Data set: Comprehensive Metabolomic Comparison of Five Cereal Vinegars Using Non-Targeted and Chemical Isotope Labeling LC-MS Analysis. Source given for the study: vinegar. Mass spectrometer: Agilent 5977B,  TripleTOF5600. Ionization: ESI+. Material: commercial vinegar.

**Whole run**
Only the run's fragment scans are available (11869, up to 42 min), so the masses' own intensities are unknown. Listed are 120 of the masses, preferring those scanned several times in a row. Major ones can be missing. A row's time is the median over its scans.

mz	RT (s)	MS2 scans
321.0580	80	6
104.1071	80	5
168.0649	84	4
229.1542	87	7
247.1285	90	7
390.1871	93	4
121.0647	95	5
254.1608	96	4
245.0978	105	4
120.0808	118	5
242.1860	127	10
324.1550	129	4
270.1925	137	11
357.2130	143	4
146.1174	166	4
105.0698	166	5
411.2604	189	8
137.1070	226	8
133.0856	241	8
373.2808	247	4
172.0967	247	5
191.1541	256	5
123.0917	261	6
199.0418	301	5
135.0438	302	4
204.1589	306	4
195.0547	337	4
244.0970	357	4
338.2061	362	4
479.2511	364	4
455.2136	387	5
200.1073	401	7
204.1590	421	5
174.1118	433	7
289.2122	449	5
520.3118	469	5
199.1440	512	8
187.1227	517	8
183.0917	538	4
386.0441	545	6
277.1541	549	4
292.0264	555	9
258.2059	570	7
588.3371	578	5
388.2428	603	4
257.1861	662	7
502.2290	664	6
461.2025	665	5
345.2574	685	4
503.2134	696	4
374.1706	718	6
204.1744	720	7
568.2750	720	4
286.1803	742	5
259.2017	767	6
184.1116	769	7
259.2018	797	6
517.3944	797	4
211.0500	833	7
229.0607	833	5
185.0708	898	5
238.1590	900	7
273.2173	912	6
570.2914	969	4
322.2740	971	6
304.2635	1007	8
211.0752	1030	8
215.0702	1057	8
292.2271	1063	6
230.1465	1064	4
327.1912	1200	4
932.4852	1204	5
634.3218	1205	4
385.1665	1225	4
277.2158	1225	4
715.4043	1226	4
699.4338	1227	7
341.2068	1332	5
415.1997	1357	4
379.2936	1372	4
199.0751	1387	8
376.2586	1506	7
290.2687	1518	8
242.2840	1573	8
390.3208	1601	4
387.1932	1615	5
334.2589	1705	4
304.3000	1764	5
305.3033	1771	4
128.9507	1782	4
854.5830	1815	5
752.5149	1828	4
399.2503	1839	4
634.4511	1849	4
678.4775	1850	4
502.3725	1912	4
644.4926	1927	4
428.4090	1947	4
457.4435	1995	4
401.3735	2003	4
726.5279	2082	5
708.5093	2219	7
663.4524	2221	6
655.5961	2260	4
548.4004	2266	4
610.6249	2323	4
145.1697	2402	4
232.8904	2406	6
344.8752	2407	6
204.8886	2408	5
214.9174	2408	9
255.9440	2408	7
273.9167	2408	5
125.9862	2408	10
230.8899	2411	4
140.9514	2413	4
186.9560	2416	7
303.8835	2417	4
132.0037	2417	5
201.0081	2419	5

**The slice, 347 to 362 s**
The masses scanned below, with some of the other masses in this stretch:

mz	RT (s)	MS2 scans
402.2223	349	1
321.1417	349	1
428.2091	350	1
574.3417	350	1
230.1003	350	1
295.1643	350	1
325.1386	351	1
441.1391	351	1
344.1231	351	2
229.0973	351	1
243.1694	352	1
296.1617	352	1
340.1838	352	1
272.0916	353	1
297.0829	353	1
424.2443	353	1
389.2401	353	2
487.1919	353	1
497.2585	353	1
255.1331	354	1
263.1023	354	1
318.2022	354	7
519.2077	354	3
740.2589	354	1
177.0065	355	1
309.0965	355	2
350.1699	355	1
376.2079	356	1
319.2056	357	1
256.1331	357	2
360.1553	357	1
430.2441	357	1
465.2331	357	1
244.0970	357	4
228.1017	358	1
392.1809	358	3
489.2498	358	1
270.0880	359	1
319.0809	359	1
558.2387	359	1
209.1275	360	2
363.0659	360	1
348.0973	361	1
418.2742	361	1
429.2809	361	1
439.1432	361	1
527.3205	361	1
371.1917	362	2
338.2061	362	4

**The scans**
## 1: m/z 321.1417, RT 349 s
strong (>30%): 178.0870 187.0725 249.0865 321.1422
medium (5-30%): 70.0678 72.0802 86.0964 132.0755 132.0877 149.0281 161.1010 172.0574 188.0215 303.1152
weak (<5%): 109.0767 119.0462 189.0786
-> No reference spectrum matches. No confident formula. Low-mass fragments fit 109.0767 C6H9N2+, 86.0964 C5H12N+, 72.0802 C4H10N+.

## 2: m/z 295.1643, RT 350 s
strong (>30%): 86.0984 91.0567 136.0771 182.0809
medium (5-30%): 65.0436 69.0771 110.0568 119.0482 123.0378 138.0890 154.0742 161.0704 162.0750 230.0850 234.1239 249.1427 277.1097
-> Ion C15H23N2O4+, likely [M+H]+ of C15H22N2O4; structure open. (p = 0.95). Likely class: Carboxylic acids and derivatives.
Peak assignments: 182.0809 = C9H12NO3+ | 162.0750 = C6H12NO4+ | 161.0704 = C9H9N2O+ | 136.0771 = C8H10NO+ | 119.0482 = C8H7O+
Candidates for C15H22N2O4 [M+H]+, with the chance of each: H-Leu-Tyr-OH, CC(C)CC(N)C(=O)NC(Cc1ccc(O)cc1)C(=O)O (0.31) | CCCCC(NC(=O)C(N)Cc1ccc(O)cc1)C(=O)O (0.24) | H-Tyr-Leu-OH, CC(C)CC(NC(=O)C(N)Cc1ccc(O)cc1)C(=O)O (0.05) | Ile-Tyr, CCC(C)C(N)C(=O)NC(Cc1ccc(O)cc1)C(=O)O (0.04) | none of these (0.36)

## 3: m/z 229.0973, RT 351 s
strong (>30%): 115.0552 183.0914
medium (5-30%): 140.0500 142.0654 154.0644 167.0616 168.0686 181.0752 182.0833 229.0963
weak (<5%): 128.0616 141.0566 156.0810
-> Ion C13H13N2O2+, likely [M+H]+ of C13H12N2O2; structure open. (p = 0.89).
Peak assignments: 229.0963 = C13H13N2O2+ precursor | 183.0914 = C12H11N2+ (loss of CH2O2) | 181.0752 = C12H9N2+ (loss of CH4O2) | 167.0616 = C11H7N2+ (loss of C2H6O2) | 154.0644 = C11H8N+ (loss of C2H5NO2) | 142.0654 = C10H8N+ (loss of C3H5NO2) | 140.0500 = C10H6N+ (loss of C3H7NO2) | 115.0552 = C9H7+
Candidates for C13H12N2O2 [M+H]+, with the chance of each: CC1=NC(C(=O)O)Cc2c1[nH]c1ccccc21 (0.36) | CC1=NCC(C(=O)O)c2c1[nH]c1ccccc21 (0.04) | none of these (0.60)

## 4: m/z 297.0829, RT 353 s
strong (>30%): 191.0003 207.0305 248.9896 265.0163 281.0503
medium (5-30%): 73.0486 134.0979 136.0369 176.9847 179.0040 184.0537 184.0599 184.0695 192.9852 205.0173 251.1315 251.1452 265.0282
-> Likely siloxane background ion. (p = 0.95)

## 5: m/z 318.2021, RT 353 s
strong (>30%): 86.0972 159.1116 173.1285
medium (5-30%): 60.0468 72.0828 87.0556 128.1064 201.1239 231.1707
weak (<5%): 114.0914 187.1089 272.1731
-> Ion C14H28N3O5+, likely [M+H]+ of C14H27N3O5; structure open. (p = 0.98). Likely class: Carboxylic acids and derivatives.
Peak assignments: 231.1707 = C11H23N2O3+ (loss of C3H5NO2) | 201.1239 = C9H17N2O3+ | 173.1285 = C8H17N2O2+ | 128.1064 = C7H14NO+ | 114.0914 = C6H12NO+ | 87.0556 = C3H7N2O+ | 86.0972 = C5H12N+
Candidates for C14H27N3O5 [M+H]+, with the chance of each: Ser-Val-Ile, CCC(C)C(NC(=O)C(NC(=O)C(N)CO)C(C)C)C(=O)O (0.20) | Ser-Val-Leu, CC(C)CC(NC(=O)C(NC(=O)C(N)CO)C(C)C)C(=O)O (0.15) | Ser-Leu-Val, CC(C)CC(NC(=O)C(N)CO)C(=O)NC(C(=O)O)C(C)C (0.07) | none of these (0.58)

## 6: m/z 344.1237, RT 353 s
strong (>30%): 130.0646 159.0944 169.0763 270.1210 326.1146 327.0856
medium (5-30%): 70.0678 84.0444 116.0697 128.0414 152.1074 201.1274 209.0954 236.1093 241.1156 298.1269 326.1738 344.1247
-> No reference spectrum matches. Ranked ion formulas (unconfirmed): C15H20F2N3O2S+ 0.57. Top candidate: [M+H]+ of C15H19F2N3O2S. Assuming C15H20F2N3O2S+: fragments: 326.1146 C15H18F2N3OS+, 159.0944 C7H15N2S+, 130.0646 C9H8N+, 116.0697 C5H10NO2+, 84.0444 C4H6NO+. Mass differences fit H2O to 326.1146.

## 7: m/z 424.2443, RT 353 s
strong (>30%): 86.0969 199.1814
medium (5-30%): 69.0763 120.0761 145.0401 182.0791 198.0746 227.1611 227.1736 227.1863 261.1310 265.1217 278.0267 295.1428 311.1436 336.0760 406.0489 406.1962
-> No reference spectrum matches. No confident formula. Low-mass fragments fit 86.0969 C5H12N+.

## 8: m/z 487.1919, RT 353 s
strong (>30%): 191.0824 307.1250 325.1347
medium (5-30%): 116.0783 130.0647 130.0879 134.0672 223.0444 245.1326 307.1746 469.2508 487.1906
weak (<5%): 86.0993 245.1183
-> Ion C21H31N2O11+, likely [M+H]+ of C21H30N2O11; structure open. (p = 0.76).
Peak assignments: 487.1906 = C21H31N2O11+ precursor | 307.1746 = C14H27O7+ | 245.1326 = C19H17+ | 245.1183 = C15H17O3+ | 223.0444 = C7H11O8+ | 191.0824 = C10H11N2O2+ | 130.0647 = C9H8N+

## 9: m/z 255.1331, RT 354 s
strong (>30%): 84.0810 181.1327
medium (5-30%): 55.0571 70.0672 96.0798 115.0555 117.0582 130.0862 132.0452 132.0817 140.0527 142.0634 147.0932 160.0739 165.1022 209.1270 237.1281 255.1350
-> Ion C12H19N2O4+, likely [M+H]+ of C12H18N2O4; structure open. (p = 0.91). Likely class: Carboxylic acids and derivatives.
Peak assignments: 255.1350 = C12H19N2O4+ precursor | 209.1270 = C11H17N2O2+ (loss of CH2O2) | 181.1327 = C10H17N2O+ (loss of C2H2O3) | 165.1022 = C9H13N2O+ (loss of C3H6O3) | 132.0817 = C9H10N+ | 132.0452 = C8H6NO+ | 130.0862 = C6H12NO2+ | 115.0555 = C9H7+ | 96.0798 = C6H10N+ | 84.0810 = C5H10N+

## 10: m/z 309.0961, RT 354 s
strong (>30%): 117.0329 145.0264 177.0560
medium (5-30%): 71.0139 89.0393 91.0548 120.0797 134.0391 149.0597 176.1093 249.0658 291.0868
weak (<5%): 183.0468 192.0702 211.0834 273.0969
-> The ion is C15H17O7+. (p = 0.99). Likely class: Cinnamic acids and derivatives. Possibly formed in the source.
Peak assignments: 291.0868 = C15H15O6+ (loss of H2O) | 177.0560 = C10H9O3+ | 149.0597 = C9H9O2+ | 117.0329 = C8H5O+ | 91.0548 = C7H7+ | 89.0393 = C7H5+ | 71.0139 = C3H3O2+

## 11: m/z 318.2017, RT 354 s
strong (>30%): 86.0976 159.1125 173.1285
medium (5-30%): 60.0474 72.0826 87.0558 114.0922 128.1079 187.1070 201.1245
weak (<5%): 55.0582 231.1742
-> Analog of Ser-Ile (CCC(C)C(NC(=O)C(N)CO)C(=O)O); mass difference +99.0684, +C5H9NO. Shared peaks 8, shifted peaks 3. Formula C14H27N3O5, [M+H]+. Treat the relationship as a lead only.
Peak assignments: 201.1245 = C9H17N2O3+ | 187.1070 = C8H15N2O3+ | 173.1285 = C8H17N2O2+ | 159.1125 = C7H15N2O2+ | 128.1079 = C7H14NO+ | 87.0558 = C3H7N2O+ | 86.0976 = C5H12N+

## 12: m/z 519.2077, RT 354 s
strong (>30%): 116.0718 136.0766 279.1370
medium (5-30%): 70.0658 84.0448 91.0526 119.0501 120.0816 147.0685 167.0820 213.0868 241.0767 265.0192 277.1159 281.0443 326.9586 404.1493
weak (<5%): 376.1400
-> Ion C24H31N4O9+, likely [M+H]+ of C24H30N4O9; structure open. (p = 0.91). Likely class: Polypeptides.
Peak assignments: 376.1400 = C19H22NO7+ | 279.1370 = C19H19O2+ | 265.0192 = C9H5N4O6+ | 213.0868 = C9H13N2O4+ | 167.0820 = C8H11N2O2+ | 136.0766 = C8H10NO+ | 120.0816 = C8H10N+ | 119.0501 = C8H7O+ | 116.0718 = C5H10NO2+ | 84.0448 = C4H6NO+ | 70.0658 = C4H8N+
Candidates, with the chance of each: O=C(O)CCC(NC(=O)C1CCC(=O)N1)C(=O)NC(Cc1ccc(O)cc1)C(=O)N1CCCC1C(=O)O as [M+H]+ (in silico) (0.09) | NC(CCC(=O)O)C(=O)NC(CCC(=O)O)C(=O)NC(Cc1ccc(O)cc1)C(=O)N1CCCC1C(=O)O as [M+H-H2O]+ (in silico) (0.03) | none of these (0.88)

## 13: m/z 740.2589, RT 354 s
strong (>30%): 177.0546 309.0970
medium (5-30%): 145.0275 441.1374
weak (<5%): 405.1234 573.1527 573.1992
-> Ion C30H46NO20+, likely [M+NH4]+ of C30H42O20; structure open. (p = 0.99). Likely class: Cinnamic acids and derivatives.
Peak assignments: 441.1374 = C20H25O11+ | 309.0970 = C15H17O7+ | 177.0546 = C10H9O3+ | 145.0275 = C9H5O2+
Candidates for C30H42O20 [M+NH4]+, with the chance of each: COc1cc(C=CC(=O)OCC2OC(OC3C(OC4OCC(O)C(O)C4O)COC(OC(CO)C(O)C(O)C=O)C3O)C(O)C2O)ccc1O (0.14) | COc1cc(C=CC(=O)OCC2OC(OC3C(O)COC(OC4COC(O)C(O)C4O)C3O)C(OC3OCC(O)C(O)C3O)C2O)ccc1O (0.13) | COc1cc(C=CC(=O)OCC2OC(OC3C(O)COC(OC4COC(OC5COC(O)C(O)C5O)C(O)C4O)C3O)C(O)C2O)ccc1O (0.07) | COc1cc(C=CC(=O)OCC2OC(OC3C(OC4OCC(OC5OCC(O)C(O)C5O)C(O)C4O)COC(O)C3O)C(O)C2O)ccc1O (0.03) | none of these (0.63)

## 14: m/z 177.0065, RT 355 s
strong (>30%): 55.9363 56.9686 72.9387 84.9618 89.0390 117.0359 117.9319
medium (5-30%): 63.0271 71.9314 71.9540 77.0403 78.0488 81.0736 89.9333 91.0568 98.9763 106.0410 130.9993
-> Likely inorganic or metal-containing ion. This scan alone may not settle the call. (p = 0.76)

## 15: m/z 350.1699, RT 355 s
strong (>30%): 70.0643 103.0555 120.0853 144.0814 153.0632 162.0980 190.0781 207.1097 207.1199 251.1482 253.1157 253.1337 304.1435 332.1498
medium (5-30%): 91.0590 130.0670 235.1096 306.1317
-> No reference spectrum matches. No confident formula. Low-mass fragments fit 144.0814 C10H10N+, 103.0555 C8H7+, 70.0643 C4H8N+.

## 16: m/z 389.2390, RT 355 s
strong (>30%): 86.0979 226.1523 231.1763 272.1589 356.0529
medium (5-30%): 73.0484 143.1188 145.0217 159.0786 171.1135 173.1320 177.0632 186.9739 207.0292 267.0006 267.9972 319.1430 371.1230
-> Ion formula probably C17H33N4O6+.

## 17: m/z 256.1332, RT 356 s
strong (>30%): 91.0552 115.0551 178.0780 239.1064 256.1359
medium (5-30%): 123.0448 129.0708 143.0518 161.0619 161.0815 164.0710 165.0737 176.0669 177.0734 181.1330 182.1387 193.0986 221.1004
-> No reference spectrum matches. Ranked ion formulas (unconfirmed): C16H18NO2+ 0.94. Top candidate: [M+H]+ of C16H17NO2. Assuming C16H18NO2+: assigned product ions: 239.1064 C16H15O2+, 164.0710 C9H10NO2+, 129.0708 C10H9+, 123.0448 C7H7O2+, 115.0551 C9H7+, 91.0552 C7H7+. Mass differences fit NH3 to 239.1064.

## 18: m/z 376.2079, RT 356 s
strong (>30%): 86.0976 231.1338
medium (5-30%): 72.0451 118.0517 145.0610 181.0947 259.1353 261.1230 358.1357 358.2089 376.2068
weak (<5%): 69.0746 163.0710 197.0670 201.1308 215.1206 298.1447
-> Ion C16H30N3O7+, likely [M+H]+ of C16H29N3O7; structure open. (p = 0.96).
Peak assignments: 376.2068 = C16H30N3O7+ precursor | 261.1230 = C14H17N2O3+ | 231.1338 = C10H19N2O4+ | 197.0670 = C6H13O7+ | 163.0710 = C5H11N2O4+ | 145.0610 = C5H9N2O3+ | 86.0976 = C5H12N+ | 72.0451 = C3H6NO+
Candidates for C16H29N3O7 [M+H]+, with the chance of each: CCC(C)C(NC(=O)C(N)CC(O)C(=O)O)C(=O)NC(C(=O)O)C(C)C (in silico) (0.07) | CC(C)CC(NC(=O)C(N)CC(O)C(=O)O)C(=O)NC(C(=O)O)C(C)C (in silico) (0.04) | none of these (0.89)

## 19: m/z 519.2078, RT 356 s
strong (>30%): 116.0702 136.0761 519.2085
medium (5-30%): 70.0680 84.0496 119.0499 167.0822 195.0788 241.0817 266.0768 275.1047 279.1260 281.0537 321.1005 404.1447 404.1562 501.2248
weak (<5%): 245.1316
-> Ion C24H31N4O9+, likely [M+H]+ of C24H30N4O9; structure open. (p = 0.89).
Peak assignments: 519.2085 = C24H31N4O9+ precursor | 404.1447 = C19H22N3O7+ | 266.0768 = C11H12N3O5+ | 245.1316 = C19H17+ | 241.0817 = C10H13N2O5+ | 167.0822 = C8H11N2O2+ | 136.0761 = C8H10NO+ | 119.0499 = C8H7O+ | 116.0702 = C5H10NO2+
Candidates, with the chance of each: O=C(O)CCC(NC(=O)C1CCC(=O)N1)C(=O)NC(Cc1ccc(O)cc1)C(=O)N1CCCC1C(=O)O as [M+H]+ (in silico) (0.09) | NC(CCC(=O)O)C(=O)NC(CCC(=O)O)C(=O)NC(Cc1ccc(O)cc1)C(=O)N1CCCC1C(=O)O as [M+H-H2O]+ (in silico) (0.03) | none of these (0.88)

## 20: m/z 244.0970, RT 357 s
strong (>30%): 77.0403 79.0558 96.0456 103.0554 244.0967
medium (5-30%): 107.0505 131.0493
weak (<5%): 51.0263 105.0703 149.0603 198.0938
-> Ion C14H14NO3+, likely [M+H]+ of C14H13NO3; structure open. This scan alone may not settle the call. (p = 0.81).
Peak assignments: 244.0967 = C14H14NO3+ precursor | 149.0603 = C9H9O2+ (loss of C5H5NO) | 131.0493 = C9H7O+ | 103.0554 = C8H7+ | 96.0456 = C5H6NO+

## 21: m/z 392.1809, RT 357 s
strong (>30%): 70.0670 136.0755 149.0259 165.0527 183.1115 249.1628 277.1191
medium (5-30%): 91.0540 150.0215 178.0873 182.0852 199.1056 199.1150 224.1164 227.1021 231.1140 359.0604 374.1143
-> The ion is C19H26N3O6+. (p = 0.91).
Peak assignments: 277.1191 = C14H17N2O4+ | 231.1140 = C13H15N2O2+ | 227.1021 = C10H15N2O4+ | 183.1115 = C9H15N2O2+ | 178.0873 = C10H12NO2+ | 136.0755 = C8H10NO+ | 91.0540 = C7H7+

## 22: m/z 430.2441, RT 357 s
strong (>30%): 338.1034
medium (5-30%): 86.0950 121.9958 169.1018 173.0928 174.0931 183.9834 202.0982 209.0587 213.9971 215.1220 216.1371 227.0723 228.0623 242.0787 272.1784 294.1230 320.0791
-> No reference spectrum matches. No confident formula. Low-mass fragments fit 169.1018 C13H13+.

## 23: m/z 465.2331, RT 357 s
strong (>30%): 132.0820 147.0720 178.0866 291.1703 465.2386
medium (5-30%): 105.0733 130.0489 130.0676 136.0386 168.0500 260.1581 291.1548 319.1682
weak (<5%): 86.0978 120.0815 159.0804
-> Ion formula probably C22H33N4O7+. This spectrum alone may not be enough to confirm it. (p = 0.57).
Peak assignments: 465.2386 = C22H33N4O7+ precursor | 291.1703 = C16H23N2O3+ | 291.1548 = C12H23N2O6+ | 178.0866 = C10H12NO2+ | 168.0500 = C4H10NO6+ | 136.0386 = C7H6NO2+ | 132.0820 = C9H10N+ | 120.0815 = C8H10N+

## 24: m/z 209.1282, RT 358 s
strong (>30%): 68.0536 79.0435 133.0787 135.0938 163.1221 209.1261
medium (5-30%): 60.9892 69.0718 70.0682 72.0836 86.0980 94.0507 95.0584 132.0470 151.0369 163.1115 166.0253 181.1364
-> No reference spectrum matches. No confident formula. Mass differences fit CH2O2 to 163.1221.

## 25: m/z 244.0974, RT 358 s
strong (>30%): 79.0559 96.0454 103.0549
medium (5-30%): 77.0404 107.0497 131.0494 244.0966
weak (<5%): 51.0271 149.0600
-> Ion C14H14NO3+, likely [M+H]+ of C14H13NO3; structure open. (p = 0.87).
Peak assignments: 244.0966 = C14H14NO3+ precursor | 131.0494 = C9H7O+ | 107.0497 = C7H7O+ | 103.0549 = C8H7+ | 96.0454 = C5H6NO+

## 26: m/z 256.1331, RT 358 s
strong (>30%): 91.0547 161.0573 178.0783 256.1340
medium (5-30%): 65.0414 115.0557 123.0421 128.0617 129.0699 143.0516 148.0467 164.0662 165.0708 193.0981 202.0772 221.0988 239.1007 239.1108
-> The ion is C16H18NO2+. (p = 1.00).
Peak assignments: 256.1340 = C16H18NO2+ precursor | 165.0708 = C13H9+ (loss of C3H9NO2) | 129.0699 = C10H9+ | 91.0547 = C7H7+

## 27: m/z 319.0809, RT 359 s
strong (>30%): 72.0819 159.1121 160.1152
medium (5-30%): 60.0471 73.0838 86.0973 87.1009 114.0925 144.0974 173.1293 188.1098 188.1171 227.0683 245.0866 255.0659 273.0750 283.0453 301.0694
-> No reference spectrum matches. Ranked ion formulas (unconfirmed): C8H19N2O9S+ 0.16. Mass differences fit H2O to 301.0694, CH2O2 + H2O to 255.0659. Low-mass fragments fit 114.0925 C6H12NO+, 86.0973 C5H12N+, 72.0819 C4H10N+.

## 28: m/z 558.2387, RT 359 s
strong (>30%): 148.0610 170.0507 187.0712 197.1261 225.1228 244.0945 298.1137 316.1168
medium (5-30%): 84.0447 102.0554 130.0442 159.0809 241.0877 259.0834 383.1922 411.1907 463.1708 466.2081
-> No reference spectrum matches. No confident formula. Low-mass fragments fit 102.0554 C4H8NO2+, 84.0447 C4H6NO+.

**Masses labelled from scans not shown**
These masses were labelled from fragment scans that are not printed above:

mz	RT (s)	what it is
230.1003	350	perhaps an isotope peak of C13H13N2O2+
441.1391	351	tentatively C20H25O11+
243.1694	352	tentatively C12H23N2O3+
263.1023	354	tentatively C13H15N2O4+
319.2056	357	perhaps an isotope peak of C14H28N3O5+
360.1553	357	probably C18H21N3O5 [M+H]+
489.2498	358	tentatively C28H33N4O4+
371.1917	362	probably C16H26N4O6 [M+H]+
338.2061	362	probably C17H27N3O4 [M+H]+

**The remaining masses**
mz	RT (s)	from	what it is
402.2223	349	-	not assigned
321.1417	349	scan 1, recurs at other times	not assigned (perhaps background, or a peak's tail)
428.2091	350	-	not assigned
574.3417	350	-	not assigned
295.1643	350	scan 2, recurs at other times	probably C15H22N2O4 [M+H]+ (perhaps background, or a peak's tail)
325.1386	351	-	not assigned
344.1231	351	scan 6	not assigned
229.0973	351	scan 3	probably C13H12N2O2 [M+H]+
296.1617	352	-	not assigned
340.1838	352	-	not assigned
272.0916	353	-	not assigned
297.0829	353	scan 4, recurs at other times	probably a siloxane background ion (perhaps background, or a peak's tail)
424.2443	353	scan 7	not assigned
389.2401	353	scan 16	tentatively C17H33N4O6+
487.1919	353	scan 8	probably C21H30N2O11 [M+H]+
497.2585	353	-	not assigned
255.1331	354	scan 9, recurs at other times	probably C12H18N2O4 [M+H]+ (perhaps background, or a peak's tail)
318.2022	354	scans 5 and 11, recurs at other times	probably C14H27N3O5 [M+H]+ (perhaps background, or a peak's tail)
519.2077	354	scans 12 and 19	probably C24H30N4O9 [M+H]+
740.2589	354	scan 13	probably C30H42O20 [M+NH4]+
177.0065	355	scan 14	probably an inorganic or metal-containing ion
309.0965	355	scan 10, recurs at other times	C15H17O7+ (perhaps background, or a peak's tail)
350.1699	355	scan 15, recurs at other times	not assigned (perhaps background, or a peak's tail)
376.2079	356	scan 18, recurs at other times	probably C16H29N3O7 [M+H]+ (perhaps background, or a peak's tail)
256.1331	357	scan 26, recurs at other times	C16H18NO2+ (perhaps background, or a peak's tail)
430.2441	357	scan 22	not assigned
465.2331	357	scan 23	tentatively C22H33N4O7+
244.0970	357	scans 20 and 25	probably C14H13NO3 [M+H]+
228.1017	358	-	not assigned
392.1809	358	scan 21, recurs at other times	C19H26N3O6+ (perhaps background, or a peak's tail)
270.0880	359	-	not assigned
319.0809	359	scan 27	not assigned
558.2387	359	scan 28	not assigned
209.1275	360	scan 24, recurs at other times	not assigned (perhaps background, or a peak's tail)
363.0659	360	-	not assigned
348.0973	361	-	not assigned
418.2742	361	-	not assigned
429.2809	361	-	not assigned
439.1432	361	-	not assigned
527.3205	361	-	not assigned